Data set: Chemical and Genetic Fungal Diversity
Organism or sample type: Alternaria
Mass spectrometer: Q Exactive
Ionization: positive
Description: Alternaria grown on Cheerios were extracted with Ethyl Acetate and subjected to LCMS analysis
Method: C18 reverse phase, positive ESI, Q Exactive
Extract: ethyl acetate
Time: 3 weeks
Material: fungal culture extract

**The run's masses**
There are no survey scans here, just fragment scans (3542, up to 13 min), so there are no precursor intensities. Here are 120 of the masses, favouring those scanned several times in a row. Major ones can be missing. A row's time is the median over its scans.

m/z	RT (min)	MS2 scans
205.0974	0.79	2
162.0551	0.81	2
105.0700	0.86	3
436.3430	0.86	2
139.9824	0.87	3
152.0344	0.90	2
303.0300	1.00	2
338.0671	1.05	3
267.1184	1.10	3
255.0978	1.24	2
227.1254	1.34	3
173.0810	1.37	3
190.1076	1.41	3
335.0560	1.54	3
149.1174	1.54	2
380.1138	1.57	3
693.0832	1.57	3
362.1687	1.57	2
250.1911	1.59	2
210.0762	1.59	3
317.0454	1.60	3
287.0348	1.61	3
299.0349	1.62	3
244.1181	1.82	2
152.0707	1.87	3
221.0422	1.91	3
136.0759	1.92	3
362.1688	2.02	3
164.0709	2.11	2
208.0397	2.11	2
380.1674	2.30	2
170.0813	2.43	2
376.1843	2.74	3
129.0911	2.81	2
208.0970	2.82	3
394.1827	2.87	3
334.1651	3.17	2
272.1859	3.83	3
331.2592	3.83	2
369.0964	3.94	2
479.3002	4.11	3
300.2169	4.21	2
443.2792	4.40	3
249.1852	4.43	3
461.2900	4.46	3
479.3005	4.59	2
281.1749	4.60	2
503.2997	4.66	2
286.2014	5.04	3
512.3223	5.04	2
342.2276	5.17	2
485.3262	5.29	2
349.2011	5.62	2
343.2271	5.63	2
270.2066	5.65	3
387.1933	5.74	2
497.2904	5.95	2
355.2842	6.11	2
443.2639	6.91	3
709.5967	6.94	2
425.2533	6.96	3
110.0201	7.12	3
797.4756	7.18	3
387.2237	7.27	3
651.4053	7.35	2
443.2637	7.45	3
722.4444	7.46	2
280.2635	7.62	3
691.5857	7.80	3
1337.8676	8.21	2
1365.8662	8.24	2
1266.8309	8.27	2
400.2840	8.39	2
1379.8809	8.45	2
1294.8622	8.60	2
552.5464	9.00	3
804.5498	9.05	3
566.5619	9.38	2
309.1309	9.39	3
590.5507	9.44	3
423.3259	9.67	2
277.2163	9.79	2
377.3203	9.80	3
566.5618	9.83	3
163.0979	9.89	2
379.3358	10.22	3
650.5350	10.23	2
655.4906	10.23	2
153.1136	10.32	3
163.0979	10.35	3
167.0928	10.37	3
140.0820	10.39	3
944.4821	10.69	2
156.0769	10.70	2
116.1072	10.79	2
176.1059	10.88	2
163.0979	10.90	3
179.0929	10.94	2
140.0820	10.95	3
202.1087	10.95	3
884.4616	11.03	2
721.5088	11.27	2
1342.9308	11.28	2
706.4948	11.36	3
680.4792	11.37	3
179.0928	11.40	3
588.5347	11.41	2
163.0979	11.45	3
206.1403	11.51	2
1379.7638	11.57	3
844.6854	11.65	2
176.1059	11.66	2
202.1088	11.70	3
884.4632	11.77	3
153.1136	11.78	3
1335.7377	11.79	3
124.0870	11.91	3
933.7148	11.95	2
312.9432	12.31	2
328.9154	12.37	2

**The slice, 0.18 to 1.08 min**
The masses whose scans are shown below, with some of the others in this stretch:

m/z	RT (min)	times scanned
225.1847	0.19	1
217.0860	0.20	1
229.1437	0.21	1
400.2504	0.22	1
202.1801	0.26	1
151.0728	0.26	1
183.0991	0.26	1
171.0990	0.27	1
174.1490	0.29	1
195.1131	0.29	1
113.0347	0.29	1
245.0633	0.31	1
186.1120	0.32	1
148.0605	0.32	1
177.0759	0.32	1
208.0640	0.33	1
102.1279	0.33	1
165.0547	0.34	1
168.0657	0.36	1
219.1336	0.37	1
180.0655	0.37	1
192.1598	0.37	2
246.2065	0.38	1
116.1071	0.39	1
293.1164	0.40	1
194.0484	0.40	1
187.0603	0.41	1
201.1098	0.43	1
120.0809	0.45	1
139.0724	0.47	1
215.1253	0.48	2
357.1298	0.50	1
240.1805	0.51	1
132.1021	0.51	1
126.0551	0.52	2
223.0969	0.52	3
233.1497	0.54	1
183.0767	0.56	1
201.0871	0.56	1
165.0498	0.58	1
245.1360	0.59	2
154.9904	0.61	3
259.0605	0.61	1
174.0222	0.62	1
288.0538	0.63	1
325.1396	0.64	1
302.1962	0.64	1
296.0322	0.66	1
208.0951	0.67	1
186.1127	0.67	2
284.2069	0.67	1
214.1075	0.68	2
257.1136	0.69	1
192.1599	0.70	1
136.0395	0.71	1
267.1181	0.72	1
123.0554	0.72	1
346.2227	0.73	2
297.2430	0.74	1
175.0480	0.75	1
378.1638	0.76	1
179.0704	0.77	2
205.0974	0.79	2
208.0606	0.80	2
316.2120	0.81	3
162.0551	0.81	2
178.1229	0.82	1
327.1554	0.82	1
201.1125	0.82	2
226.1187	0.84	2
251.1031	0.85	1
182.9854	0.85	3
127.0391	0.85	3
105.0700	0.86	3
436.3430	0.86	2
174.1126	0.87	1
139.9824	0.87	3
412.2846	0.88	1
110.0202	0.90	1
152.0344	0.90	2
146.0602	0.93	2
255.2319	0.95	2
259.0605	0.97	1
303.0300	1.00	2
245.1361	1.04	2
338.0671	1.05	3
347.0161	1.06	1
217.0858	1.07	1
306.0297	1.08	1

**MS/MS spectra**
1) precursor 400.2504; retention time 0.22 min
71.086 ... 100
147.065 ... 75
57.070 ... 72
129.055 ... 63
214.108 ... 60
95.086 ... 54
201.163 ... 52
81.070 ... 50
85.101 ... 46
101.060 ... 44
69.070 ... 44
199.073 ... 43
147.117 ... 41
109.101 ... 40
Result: Tentative formulas, best first: C21H38NO4S+ 0.42. By mass alone: 147.117 C11H15+, 147.065 C6H11O4+, 129.055 C6H9O3+, 109.101 C8H13+, 101.060 C5H9O2+, 95.086 C7H11+, 85.101 C6H13+, 81.070 C6H9+, 71.086 C5H11+, 69.070 C5H9+, 57.070 C4H9+.

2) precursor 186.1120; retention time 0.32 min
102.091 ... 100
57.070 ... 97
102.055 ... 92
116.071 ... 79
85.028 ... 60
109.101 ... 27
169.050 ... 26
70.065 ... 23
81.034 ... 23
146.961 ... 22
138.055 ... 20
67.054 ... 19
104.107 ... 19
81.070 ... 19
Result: Ion C9H16NO3+, likely [M+H]+ of C9H15NO3; structure open. (p = 0.78).
Candidates for C9H15NO3 [M+H]+, with the chance of each:
CC(=O)CC(=O)NC(=O)CC(C)C (in silico) 7%
2-methyl-N-(3-oxobutanoyl)butanamide, CCC(C)C(=O)NC(=O)CC(C)=O 6%
N-(3-oxobutanoyl)pentanamide, CCCCC(=O)NC(=O)CC(C)=O 4%
something else 83%
Peaks:
m/z 138.055 C7H8NO2+
m/z 116.071 C5H10NO2+
m/z 109.101 C8H13+
m/z 104.107 C5H14NO+
m/z 102.091 C5H12NO+
m/z 102.055 C4H8NO2+
m/z 85.028 C4H5O2+
m/z 81.070 C6H9+
m/z 81.034 C5H5O+
m/z 70.065 C4H8N+
m/z 67.054 C5H7+
m/z 57.070 C4H9+

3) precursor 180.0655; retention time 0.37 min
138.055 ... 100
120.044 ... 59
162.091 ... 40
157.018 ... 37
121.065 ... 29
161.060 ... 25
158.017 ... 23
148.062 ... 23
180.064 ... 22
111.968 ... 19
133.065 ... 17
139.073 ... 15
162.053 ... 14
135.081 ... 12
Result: Ion C9H10NO3+, likely [M+H]+ of C9H9NO3; structure open.

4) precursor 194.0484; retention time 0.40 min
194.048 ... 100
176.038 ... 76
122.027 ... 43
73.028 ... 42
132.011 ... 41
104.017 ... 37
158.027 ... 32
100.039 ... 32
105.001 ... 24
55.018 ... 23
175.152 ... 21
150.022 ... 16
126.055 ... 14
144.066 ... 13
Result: Tentative composition C6H12NO4S+. (p = 0.59).
Peaks:
m/z 194.048 C6H12NO4S+ precursor
m/z 176.038 C6H10NO3S+
m/z 158.027 C6H8NO2S+
m/z 150.022 C4H8NO3S+
m/z 144.066 C6H10NO3+
m/z 132.011 C4H6NO2S+
m/z 126.055 C6H8NO2+
m/z 122.027 C3H8NO2S+
m/z 105.001 C3H5O2S+
m/z 104.017 C3H6NOS+
m/z 100.039 C4H6NO2+
m/z 73.028 C3H5O2+
m/z 55.018 C3H3O+

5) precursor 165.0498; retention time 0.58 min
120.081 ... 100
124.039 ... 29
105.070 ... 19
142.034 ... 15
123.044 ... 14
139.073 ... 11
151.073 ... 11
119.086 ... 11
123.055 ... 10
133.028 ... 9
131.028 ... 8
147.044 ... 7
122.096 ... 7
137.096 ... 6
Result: By mass alone: 105.070 C8H9+.

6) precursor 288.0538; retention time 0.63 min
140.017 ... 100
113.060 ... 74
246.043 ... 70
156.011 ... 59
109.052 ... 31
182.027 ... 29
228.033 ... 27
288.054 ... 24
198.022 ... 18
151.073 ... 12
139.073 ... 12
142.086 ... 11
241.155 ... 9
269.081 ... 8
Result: Ion C11H14NO6S+, likely [M+H]+ of C11H13NO6S; structure open. (p = 0.98). Class: Benzene and substituted derivatives.
Peaks:
m/z 288.054 C11H14NO6S+ precursor
m/z 246.043 C9H12NO5S+
m/z 228.033 C9H10NO4S+
m/z 198.022 C8H8NO3S+
m/z 182.027 C8H8NO2S+
m/z 156.011 C6H6NO2S+
m/z 142.086 C7H12NO2+
m/z 140.017 C6H6NOS+
m/z 113.060 C6H9O2+
m/z 109.052 C6H7NO+•

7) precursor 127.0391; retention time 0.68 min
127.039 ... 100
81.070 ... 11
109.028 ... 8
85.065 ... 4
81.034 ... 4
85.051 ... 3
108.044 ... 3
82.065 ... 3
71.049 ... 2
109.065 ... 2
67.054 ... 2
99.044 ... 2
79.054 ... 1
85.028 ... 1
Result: The ion is C6H7O3+.

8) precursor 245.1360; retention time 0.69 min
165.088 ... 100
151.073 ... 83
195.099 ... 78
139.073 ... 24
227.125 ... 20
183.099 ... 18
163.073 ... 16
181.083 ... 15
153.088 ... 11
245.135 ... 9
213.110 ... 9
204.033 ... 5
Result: Tentative composition C8H17N6O3+. (p = 0.70).
Peaks:
m/z 245.135 C8H17N6O3+ precursor
m/z 227.125 C8H15N6O2+
m/z 213.110 C7H13N6O2+
m/z 195.099 C7H11N6O+
m/z 183.099 C6H11N6O+
m/z 181.083 C6H9N6O+
m/z 165.088 C6H9N6+
m/z 163.073 C6H7N6+

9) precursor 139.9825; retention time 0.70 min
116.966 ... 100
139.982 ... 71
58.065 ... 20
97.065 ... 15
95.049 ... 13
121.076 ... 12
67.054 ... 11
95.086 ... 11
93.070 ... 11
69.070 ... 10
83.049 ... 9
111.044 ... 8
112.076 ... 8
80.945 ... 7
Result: Not annotated.

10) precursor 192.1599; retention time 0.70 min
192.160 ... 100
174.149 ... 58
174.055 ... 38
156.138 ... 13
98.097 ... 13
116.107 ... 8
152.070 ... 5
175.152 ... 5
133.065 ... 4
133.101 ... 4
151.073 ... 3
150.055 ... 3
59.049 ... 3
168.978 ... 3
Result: [M+H]+ of C9H21NO3; a weak lead is Triisopropanolamine, CC(O)CN(CC(C)O)CC(C)O or something close to it. (p = 0.62).
Candidates for C9H21NO3 [M+H]+, with the chance of each:
Triisopropanolamine, CC(O)CN(CC(C)O)CC(C)O 49%
1-[2-hydroxypropan-2-yl(1-hydroxypropyl)amino]propan-1-ol, CCC(O)N(C(O)CC)C(C)(C)O 5%
something else 46%
Peaks:
m/z 192.160 C9H22NO3+ precursor
m/z 174.149 C9H20NO2+
m/z 156.138 C9H18NO+
m/z 116.107 C6H14NO+
m/z 98.097 C6H12N+
m/z 59.049 C3H7O+

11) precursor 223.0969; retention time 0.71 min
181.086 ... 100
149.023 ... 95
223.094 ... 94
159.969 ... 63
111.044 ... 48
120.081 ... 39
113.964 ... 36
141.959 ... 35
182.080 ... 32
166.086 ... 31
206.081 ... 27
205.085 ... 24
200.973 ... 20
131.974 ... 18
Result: Precursor loses C2H2O to 181.086. By mass alone: 120.081 C8H10N+, 111.044 C6H7O2+. Commonly read as 120.081 (phenylalanine immonium), though other structures fit.

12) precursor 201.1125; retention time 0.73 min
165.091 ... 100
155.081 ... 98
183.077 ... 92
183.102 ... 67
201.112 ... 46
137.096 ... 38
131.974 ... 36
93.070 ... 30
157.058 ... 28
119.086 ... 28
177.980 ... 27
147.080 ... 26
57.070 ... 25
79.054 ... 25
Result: Ion C10H17O4+, likely [M+H]+ of C10H16O4; structure open.

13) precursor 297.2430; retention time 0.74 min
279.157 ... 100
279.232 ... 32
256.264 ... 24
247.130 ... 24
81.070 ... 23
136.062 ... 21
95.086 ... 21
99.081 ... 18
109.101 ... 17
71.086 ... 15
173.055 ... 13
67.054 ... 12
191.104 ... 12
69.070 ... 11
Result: The ion is C18H33O3+. Much of the strong signal is not assigned to this ion.

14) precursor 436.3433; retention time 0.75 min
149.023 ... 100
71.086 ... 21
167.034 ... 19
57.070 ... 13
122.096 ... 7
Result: Ion C26H46NO4+, likely [M+NH4]+ of C26H42O4; structure open. (p = 0.91). Class: Benzene and substituted derivatives.
Candidates for C26H42O4 [M+NH4]+, with the chance of each:
Dinonyl phthalate, CCCCCCCCCOC(=O)c1ccccc1C(=O)OCCCCCCCCC 11%
Octyl decyl phthalate, CCCCCCCCCCOC(=O)c1ccccc1C(=O)OCCCCCCCC 5%
1-O-heptyl 2-O-undecyl benzene-1,2-dicarboxylate, CCCCCCCCCCCOC(=O)c1ccccc1C(=O)OCCCCCCC 4%
bis(2-ethylheptyl) benzene-1,2-dicarboxylate, CCCCCC(CC)COC(=O)c1ccccc1C(=O)OCC(CC)CCCCC 3%
something else 77%
Peaks:
m/z 167.034 C8H7O4+
m/z 149.023 C8H5O3+
m/z 71.086 C5H11+
m/z 57.070 C4H9+

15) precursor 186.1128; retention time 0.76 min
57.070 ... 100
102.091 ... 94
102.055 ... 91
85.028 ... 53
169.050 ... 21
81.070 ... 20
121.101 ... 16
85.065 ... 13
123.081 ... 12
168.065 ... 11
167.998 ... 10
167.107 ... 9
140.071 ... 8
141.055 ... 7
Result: Ion C9H16NO3+, likely [M+H]+ of C9H15NO3; structure open. (p = 0.82).
Candidates for C9H15NO3 [M+H]+, with the chance of each:
CC(=O)CC(=O)NC(=O)CC(C)C (in silico) 7%
2-methyl-N-(3-oxobutanoyl)butanamide, CCC(C)C(=O)NC(=O)CC(C)=O 6%
N-(3-oxobutanoyl)pentanamide, CCCCC(=O)NC(=O)CC(C)=O 4%
something else 83%
Peaks:
m/z 141.055 C7H9O3+
m/z 140.071 C7H10NO2+
m/z 123.081 C8H11O+
m/z 102.091 C5H12NO+
m/z 102.055 C4H8NO2+
m/z 85.065 C5H9O+
m/z 85.028 C4H5O2+
m/z 81.070 C6H9+
m/z 57.070 C4H9+

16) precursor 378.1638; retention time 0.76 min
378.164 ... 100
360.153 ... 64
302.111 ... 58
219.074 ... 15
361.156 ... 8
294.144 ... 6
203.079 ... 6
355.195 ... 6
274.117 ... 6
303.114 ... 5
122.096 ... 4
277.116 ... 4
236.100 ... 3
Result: Ion C16H25N3NaO6+, likely [M+Na]+ of C16H25N3O6; structure open. (p = 0.77).
Peaks:
m/z 378.164 C16H25N3NaO6+ precursor
m/z 360.153 C16H23N3NaO5+
m/z 302.111 C13H17N3NaO4+
m/z 277.116 C12H18N2NaO4+
m/z 274.117 C12H17N3NaO3+
m/z 236.100 C9H15N3NaO3+
m/z 219.074 C9H12N2NaO3+
m/z 203.079 C9H12N2NaO2+
m/z 122.096 C8H12N+

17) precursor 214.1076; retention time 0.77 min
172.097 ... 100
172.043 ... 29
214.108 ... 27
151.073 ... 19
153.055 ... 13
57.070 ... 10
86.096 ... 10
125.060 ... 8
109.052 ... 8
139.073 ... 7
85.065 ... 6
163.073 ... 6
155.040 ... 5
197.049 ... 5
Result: The ion is C10H16NO4+. A better scan would help confirm this. (p = 0.97).
Peaks:
m/z 214.108 C10H16NO4+ precursor
m/z 172.097 C8H14NO3+
m/z 153.055 C8H9O3+
m/z 125.060 C7H9O2+
m/z 86.096 C5H12N+
m/z 85.065 C5H9O+
m/z 57.070 C4H9+

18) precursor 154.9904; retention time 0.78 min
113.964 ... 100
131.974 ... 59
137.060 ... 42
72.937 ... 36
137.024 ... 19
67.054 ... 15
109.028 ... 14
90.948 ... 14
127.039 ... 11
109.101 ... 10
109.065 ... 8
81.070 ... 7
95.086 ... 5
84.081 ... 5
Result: Probably not a sample metabolite as such: iron adduct ion, FeC4H7N2O+. (p = 0.96)

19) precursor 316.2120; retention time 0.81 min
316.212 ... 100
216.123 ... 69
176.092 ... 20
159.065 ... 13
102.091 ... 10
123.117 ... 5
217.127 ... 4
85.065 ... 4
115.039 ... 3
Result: Tentatively COC(=O)CCC(=O)OCCN1C(C)(C)CC(O)CC1(C)C (C16H29NO5, [M+H]+). (p = 0.66).
Candidates for C16H29NO5 [M+H]+, with the chance of each:
COC(=O)CCC(=O)OCCN1C(C)(C)CC(O)CC1(C)C 66%
C=C(CC(=O)OC)OOCCN1C(C)(C)CC(O)CC1(C)C 6%
COC(=O)CCC(=O)OCCN1C(C)(C)CCC(O)C1(C)C 3%
something else 25%
Peaks:
m/z 316.212 C16H30NO5+ precursor
m/z 216.123 C10H18NO4+
m/z 176.092 C7H14NO4+
m/z 159.065 C7H11O4+
m/z 115.039 C5H7O3+
m/z 102.091 C5H12NO+
m/z 85.065 C5H9O+

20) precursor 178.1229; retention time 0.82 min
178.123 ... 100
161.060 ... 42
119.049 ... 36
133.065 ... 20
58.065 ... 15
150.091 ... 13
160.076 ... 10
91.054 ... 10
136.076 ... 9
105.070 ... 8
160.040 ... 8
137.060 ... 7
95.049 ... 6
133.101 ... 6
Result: The ion is C11H16NO+. (p = 0.96).
Candidates for C11H16NO [M]+, with the chance of each:
(2-formylphenyl)methyl-trimethylazanium, C[N+](C)(C)Cc1ccccc1C=O 25%
trimethyl(phenacyl)azanium, C[N+](C)(C)CC(=O)c1ccccc1 4%
(3-formylphenyl)methyl-trimethylazanium, C[N+](C)(C)Cc1cccc(C=O)c1 3%
something else 68%
Peaks:
m/z 178.123 C11H16NO+ precursor
m/z 150.091 C9H12NO+
m/z 136.076 C8H10NO+
m/z 133.101 C10H13+
m/z 133.065 C9H9O+
m/z 119.049 C8H7O+
m/z 105.070 C8H9+
m/z 95.049 C6H7O+
m/z 91.054 C7H7+
m/z 58.065 C3H8N+

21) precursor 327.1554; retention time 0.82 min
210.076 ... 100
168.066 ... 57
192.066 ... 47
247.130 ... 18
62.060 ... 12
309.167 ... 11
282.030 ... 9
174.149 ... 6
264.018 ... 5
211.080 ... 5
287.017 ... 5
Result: Tentative composition C15H23N2O6+. (p = 0.58).
Peaks:
m/z 210.076 C10H12NO4+
m/z 192.066 C10H10NO3+
m/z 174.149 C9H20NO2+
m/z 168.066 C8H10NO3+
m/z 62.060 C2H8NO+

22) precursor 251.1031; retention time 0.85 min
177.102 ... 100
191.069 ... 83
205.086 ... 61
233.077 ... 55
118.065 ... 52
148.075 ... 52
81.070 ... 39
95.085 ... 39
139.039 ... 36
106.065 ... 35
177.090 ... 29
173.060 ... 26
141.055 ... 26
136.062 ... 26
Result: Tentative composition C12H15N2O4+. A better scan would help confirm this. (p = 0.66).
Peaks:
m/z 177.102 C10H13N2O+
m/z 177.090 C11H13O2+
m/z 173.060 C11H9O2+
m/z 148.075 C9H10NO+
m/z 141.055 C7H9O3+
m/z 139.039 C7H7O3+
m/z 118.065 C8H8N+
m/z 106.065 C7H8N+
m/z 95.085 C7H11+
m/z 81.070 C6H9+

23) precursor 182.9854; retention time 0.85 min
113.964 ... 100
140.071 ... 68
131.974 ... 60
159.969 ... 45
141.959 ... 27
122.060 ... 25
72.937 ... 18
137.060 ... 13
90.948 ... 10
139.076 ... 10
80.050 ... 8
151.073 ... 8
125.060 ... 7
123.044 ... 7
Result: Probably not a sample metabolite as such: iron adduct ion, FeC5H7N2O2+. A better scan would help confirm this. (p = 0.92)

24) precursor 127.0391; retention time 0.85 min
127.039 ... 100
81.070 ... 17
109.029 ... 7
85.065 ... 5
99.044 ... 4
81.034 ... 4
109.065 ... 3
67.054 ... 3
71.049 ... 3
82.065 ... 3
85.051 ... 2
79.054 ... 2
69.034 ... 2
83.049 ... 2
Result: The ion is C6H7O3+.

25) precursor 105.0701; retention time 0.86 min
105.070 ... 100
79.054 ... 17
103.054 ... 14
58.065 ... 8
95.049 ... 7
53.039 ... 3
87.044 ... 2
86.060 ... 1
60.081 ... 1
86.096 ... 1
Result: The ion is C8H9+.

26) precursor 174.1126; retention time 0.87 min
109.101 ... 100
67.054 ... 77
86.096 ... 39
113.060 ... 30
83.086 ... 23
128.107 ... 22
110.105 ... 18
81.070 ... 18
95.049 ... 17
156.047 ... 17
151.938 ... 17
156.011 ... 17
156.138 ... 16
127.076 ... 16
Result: The ion is C8H16NO3+. (p = 0.99).
Peaks:
m/z 128.107 C7H14NO+
m/z 127.076 C7H11O2+
m/z 113.060 C6H9O2+
m/z 95.049 C6H7O+
m/z 86.096 C5H12N+
m/z 83.086 C6H11+
m/z 81.070 C6H9+
m/z 67.054 C5H7+

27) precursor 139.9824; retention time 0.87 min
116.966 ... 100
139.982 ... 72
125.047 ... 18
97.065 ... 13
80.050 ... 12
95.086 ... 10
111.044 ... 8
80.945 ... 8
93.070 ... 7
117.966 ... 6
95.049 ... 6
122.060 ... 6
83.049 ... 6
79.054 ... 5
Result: Not annotated.

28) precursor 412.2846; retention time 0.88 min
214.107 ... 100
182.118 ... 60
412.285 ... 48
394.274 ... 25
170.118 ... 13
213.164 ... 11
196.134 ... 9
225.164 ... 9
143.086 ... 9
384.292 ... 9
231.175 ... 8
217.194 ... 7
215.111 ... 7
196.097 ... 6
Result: The ion is C26H38NO3+. (p = 0.99). Class: Prenol lipids.
Peaks:
m/z 412.285 C26H38NO3+ precursor
m/z 394.274 C26H36NO2+
m/z 231.175 C16H23O+
m/z 225.164 C17H21+
m/z 213.164 C16H21+
m/z 196.134 C11H18NO2+
m/z 196.097 C10H14NO3+
m/z 182.118 C10H16NO2+
m/z 170.118 C9H16NO2+
m/z 143.086 C11H11+

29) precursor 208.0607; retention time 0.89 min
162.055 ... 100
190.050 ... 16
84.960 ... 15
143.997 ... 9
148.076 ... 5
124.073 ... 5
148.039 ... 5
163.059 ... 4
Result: Ion C10H10NO4+, likely [M+H]+ of C10H9NO4; structure open. (p = 0.87).
Peaks:
m/z 190.050 C10H8NO3+
m/z 162.055 C9H8NO2+
m/z 148.039 C8H6NO2+

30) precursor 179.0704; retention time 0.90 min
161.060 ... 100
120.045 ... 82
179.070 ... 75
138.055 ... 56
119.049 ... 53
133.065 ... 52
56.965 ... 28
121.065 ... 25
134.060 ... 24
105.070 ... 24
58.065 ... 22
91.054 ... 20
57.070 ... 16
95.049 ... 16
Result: Ion C10H11O3+, likely [M+H]+ of C10H10O3; structure open. (p = 0.87).
Peaks:
m/z 179.070 C10H11O3+ precursor
m/z 161.060 C10H9O2+
m/z 133.065 C9H9O+
m/z 121.065 C8H9O+
m/z 119.049 C8H7O+
m/z 105.070 C8H9+
m/z 95.049 C6H7O+
m/z 91.054 C7H7+

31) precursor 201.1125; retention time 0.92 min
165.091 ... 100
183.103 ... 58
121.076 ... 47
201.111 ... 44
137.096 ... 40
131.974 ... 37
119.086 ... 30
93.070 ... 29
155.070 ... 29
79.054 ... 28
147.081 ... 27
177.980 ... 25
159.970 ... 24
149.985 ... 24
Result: Ion C10H17O4+, likely [M+H]+ of C10H16O4; structure open. (p = 0.87).
Peaks:
m/z 201.111 C10H17O4+ precursor
m/z 183.103 C10H15O3+
m/z 165.091 C10H13O2+
m/z 155.070 C8H11O3+
m/z 147.081 C10H11O+
m/z 137.096 C9H13O+
m/z 119.086 C9H11+
m/z 93.070 C7H9+
m/z 79.054 C6H7+

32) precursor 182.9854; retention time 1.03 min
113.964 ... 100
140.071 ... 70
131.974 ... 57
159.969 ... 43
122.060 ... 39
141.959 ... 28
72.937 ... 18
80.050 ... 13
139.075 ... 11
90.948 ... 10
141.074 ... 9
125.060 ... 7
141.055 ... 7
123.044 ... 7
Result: Probably not a sample metabolite as such: iron adduct ion, FeC5H7N2O2+. A better scan would help confirm this. (p = 0.92)

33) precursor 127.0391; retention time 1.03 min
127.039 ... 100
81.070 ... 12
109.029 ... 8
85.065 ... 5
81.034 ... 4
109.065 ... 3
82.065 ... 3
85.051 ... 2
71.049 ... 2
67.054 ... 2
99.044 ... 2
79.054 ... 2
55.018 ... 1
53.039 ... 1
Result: The ion is C6H7O3+.

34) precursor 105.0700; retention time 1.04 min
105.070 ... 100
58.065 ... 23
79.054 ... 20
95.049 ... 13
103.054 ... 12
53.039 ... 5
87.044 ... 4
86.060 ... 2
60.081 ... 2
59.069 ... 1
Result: The ion is C8H9+. Possibly formed in the source.

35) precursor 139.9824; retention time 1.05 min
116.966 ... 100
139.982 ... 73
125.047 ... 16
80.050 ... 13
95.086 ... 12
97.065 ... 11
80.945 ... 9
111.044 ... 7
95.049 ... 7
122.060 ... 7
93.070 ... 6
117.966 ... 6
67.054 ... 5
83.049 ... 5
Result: Unknown.

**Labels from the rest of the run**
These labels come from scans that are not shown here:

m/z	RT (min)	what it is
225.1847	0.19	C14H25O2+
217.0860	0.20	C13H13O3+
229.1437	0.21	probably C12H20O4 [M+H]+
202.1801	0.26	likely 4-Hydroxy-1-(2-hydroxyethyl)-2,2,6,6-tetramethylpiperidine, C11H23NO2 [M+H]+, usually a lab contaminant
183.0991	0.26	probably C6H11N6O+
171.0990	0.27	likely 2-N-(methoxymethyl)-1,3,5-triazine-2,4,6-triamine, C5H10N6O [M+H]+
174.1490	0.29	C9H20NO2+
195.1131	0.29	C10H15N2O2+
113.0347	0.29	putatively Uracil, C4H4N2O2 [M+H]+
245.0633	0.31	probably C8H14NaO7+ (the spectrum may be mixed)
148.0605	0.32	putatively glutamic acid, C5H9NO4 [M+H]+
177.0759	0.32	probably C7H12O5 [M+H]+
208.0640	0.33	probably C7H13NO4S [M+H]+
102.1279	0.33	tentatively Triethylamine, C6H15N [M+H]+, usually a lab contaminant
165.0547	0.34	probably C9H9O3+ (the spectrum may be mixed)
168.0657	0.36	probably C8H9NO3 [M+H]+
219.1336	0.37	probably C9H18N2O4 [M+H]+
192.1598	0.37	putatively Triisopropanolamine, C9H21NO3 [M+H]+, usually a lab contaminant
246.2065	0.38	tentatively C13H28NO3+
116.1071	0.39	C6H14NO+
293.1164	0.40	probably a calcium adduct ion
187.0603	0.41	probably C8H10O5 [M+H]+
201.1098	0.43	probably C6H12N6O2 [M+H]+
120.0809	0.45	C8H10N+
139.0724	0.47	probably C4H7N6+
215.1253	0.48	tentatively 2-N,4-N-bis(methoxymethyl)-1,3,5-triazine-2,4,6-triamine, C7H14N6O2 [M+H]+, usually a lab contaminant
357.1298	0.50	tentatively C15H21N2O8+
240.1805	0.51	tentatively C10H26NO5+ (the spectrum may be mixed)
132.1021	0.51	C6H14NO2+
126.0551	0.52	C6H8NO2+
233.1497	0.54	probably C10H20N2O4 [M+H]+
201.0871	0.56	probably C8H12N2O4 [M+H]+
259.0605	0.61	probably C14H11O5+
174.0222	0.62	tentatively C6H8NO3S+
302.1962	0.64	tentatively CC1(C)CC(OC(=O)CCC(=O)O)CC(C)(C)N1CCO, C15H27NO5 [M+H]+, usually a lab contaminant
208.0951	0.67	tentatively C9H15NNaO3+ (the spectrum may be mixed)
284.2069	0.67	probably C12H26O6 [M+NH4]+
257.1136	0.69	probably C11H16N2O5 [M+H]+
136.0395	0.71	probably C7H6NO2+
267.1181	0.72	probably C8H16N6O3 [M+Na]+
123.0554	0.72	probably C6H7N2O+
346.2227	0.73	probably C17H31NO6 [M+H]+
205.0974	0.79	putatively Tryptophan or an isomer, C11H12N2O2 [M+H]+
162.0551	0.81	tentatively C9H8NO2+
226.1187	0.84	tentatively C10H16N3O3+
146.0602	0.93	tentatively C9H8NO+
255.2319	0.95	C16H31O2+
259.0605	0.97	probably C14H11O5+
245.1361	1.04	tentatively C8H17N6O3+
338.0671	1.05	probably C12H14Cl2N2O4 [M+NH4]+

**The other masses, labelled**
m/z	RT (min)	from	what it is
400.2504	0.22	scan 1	not assigned
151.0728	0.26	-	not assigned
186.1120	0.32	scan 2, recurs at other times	probably C9H15NO3 [M+H]+ (perhaps background, or a peak's tail)
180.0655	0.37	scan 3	probably C9H9NO3 [M+H]+
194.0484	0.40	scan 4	tentatively C6H12NO4S+
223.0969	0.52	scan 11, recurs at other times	not assigned (perhaps background, or a peak's tail)
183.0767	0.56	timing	probably [M+H-H2O]+ of the molecule that gives 201.0871 (C8H12N2O4)
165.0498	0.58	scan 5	not assigned
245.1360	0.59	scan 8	tentatively C8H17N6O3+
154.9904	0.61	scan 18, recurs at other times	probably an iron adduct ion (perhaps background, or a peak's tail)
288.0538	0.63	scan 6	probably C11H13NO6S [M+H]+
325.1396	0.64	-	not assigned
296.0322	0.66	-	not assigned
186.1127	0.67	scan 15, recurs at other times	probably C9H15NO3 [M+H]+ (perhaps background, or a peak's tail)
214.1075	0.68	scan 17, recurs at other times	probably C10H16NO4+ (perhaps background, or a peak's tail)
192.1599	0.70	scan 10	tentatively Triisopropanolamine or an isomer, C9H21NO3 [M+H]+, usually a lab contaminant
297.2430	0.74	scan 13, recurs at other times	probably C18H33O3+ (the spectrum may be mixed) (perhaps background, or a peak's tail)
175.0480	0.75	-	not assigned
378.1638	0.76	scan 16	probably C16H25N3O6 [M+Na]+
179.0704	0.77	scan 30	probably C10H10O3 [M+H]+
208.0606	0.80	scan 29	probably C10H9NO4 [M+H]+
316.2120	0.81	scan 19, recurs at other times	tentatively COC(=O)CCC(=O)OCCN1C(C)(C)CC(O)CC1(C)C, C16H29NO5 [M+H]+, usually a lab contaminant (perhaps background, or a peak's tail)
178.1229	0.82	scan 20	C11H16NO+
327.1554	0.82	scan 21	tentatively C15H23N2O6+
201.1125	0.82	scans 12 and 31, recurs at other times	probably C10H16O4 [M+H]+ (perhaps background, or a peak's tail)
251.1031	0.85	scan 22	tentatively C12H15N2O4+
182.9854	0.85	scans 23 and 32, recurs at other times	probably an iron adduct ion (perhaps background, or a peak's tail)
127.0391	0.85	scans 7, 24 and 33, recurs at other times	probably C6H7O3+ (perhaps background, or a peak's tail)
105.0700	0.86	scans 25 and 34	probably C8H9+
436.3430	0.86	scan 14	probably C26H42O4 [M+NH4]+
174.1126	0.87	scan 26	C8H16NO3+
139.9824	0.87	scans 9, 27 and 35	not assigned
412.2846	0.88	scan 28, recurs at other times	C26H38NO3+ (perhaps background, or a peak's tail)
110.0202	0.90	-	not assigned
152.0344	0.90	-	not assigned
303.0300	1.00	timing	probably [M+H-H2O]+ of the molecule that gives 338.0671 (C12H14Cl2N2O4)
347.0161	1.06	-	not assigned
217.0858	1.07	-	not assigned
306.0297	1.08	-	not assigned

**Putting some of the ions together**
- At 0.56 min, 2 masses probably come from one molecule, C8H12N2O4: 201.0871 [M+H]+ and 183.0767 [M+H-H2O]+.
- At 1.05 min, 2 masses probably come from one molecule, C12H14Cl2N2O4: 338.0671 [M+NH4]+ and 303.0300 [M+H-H2O]+.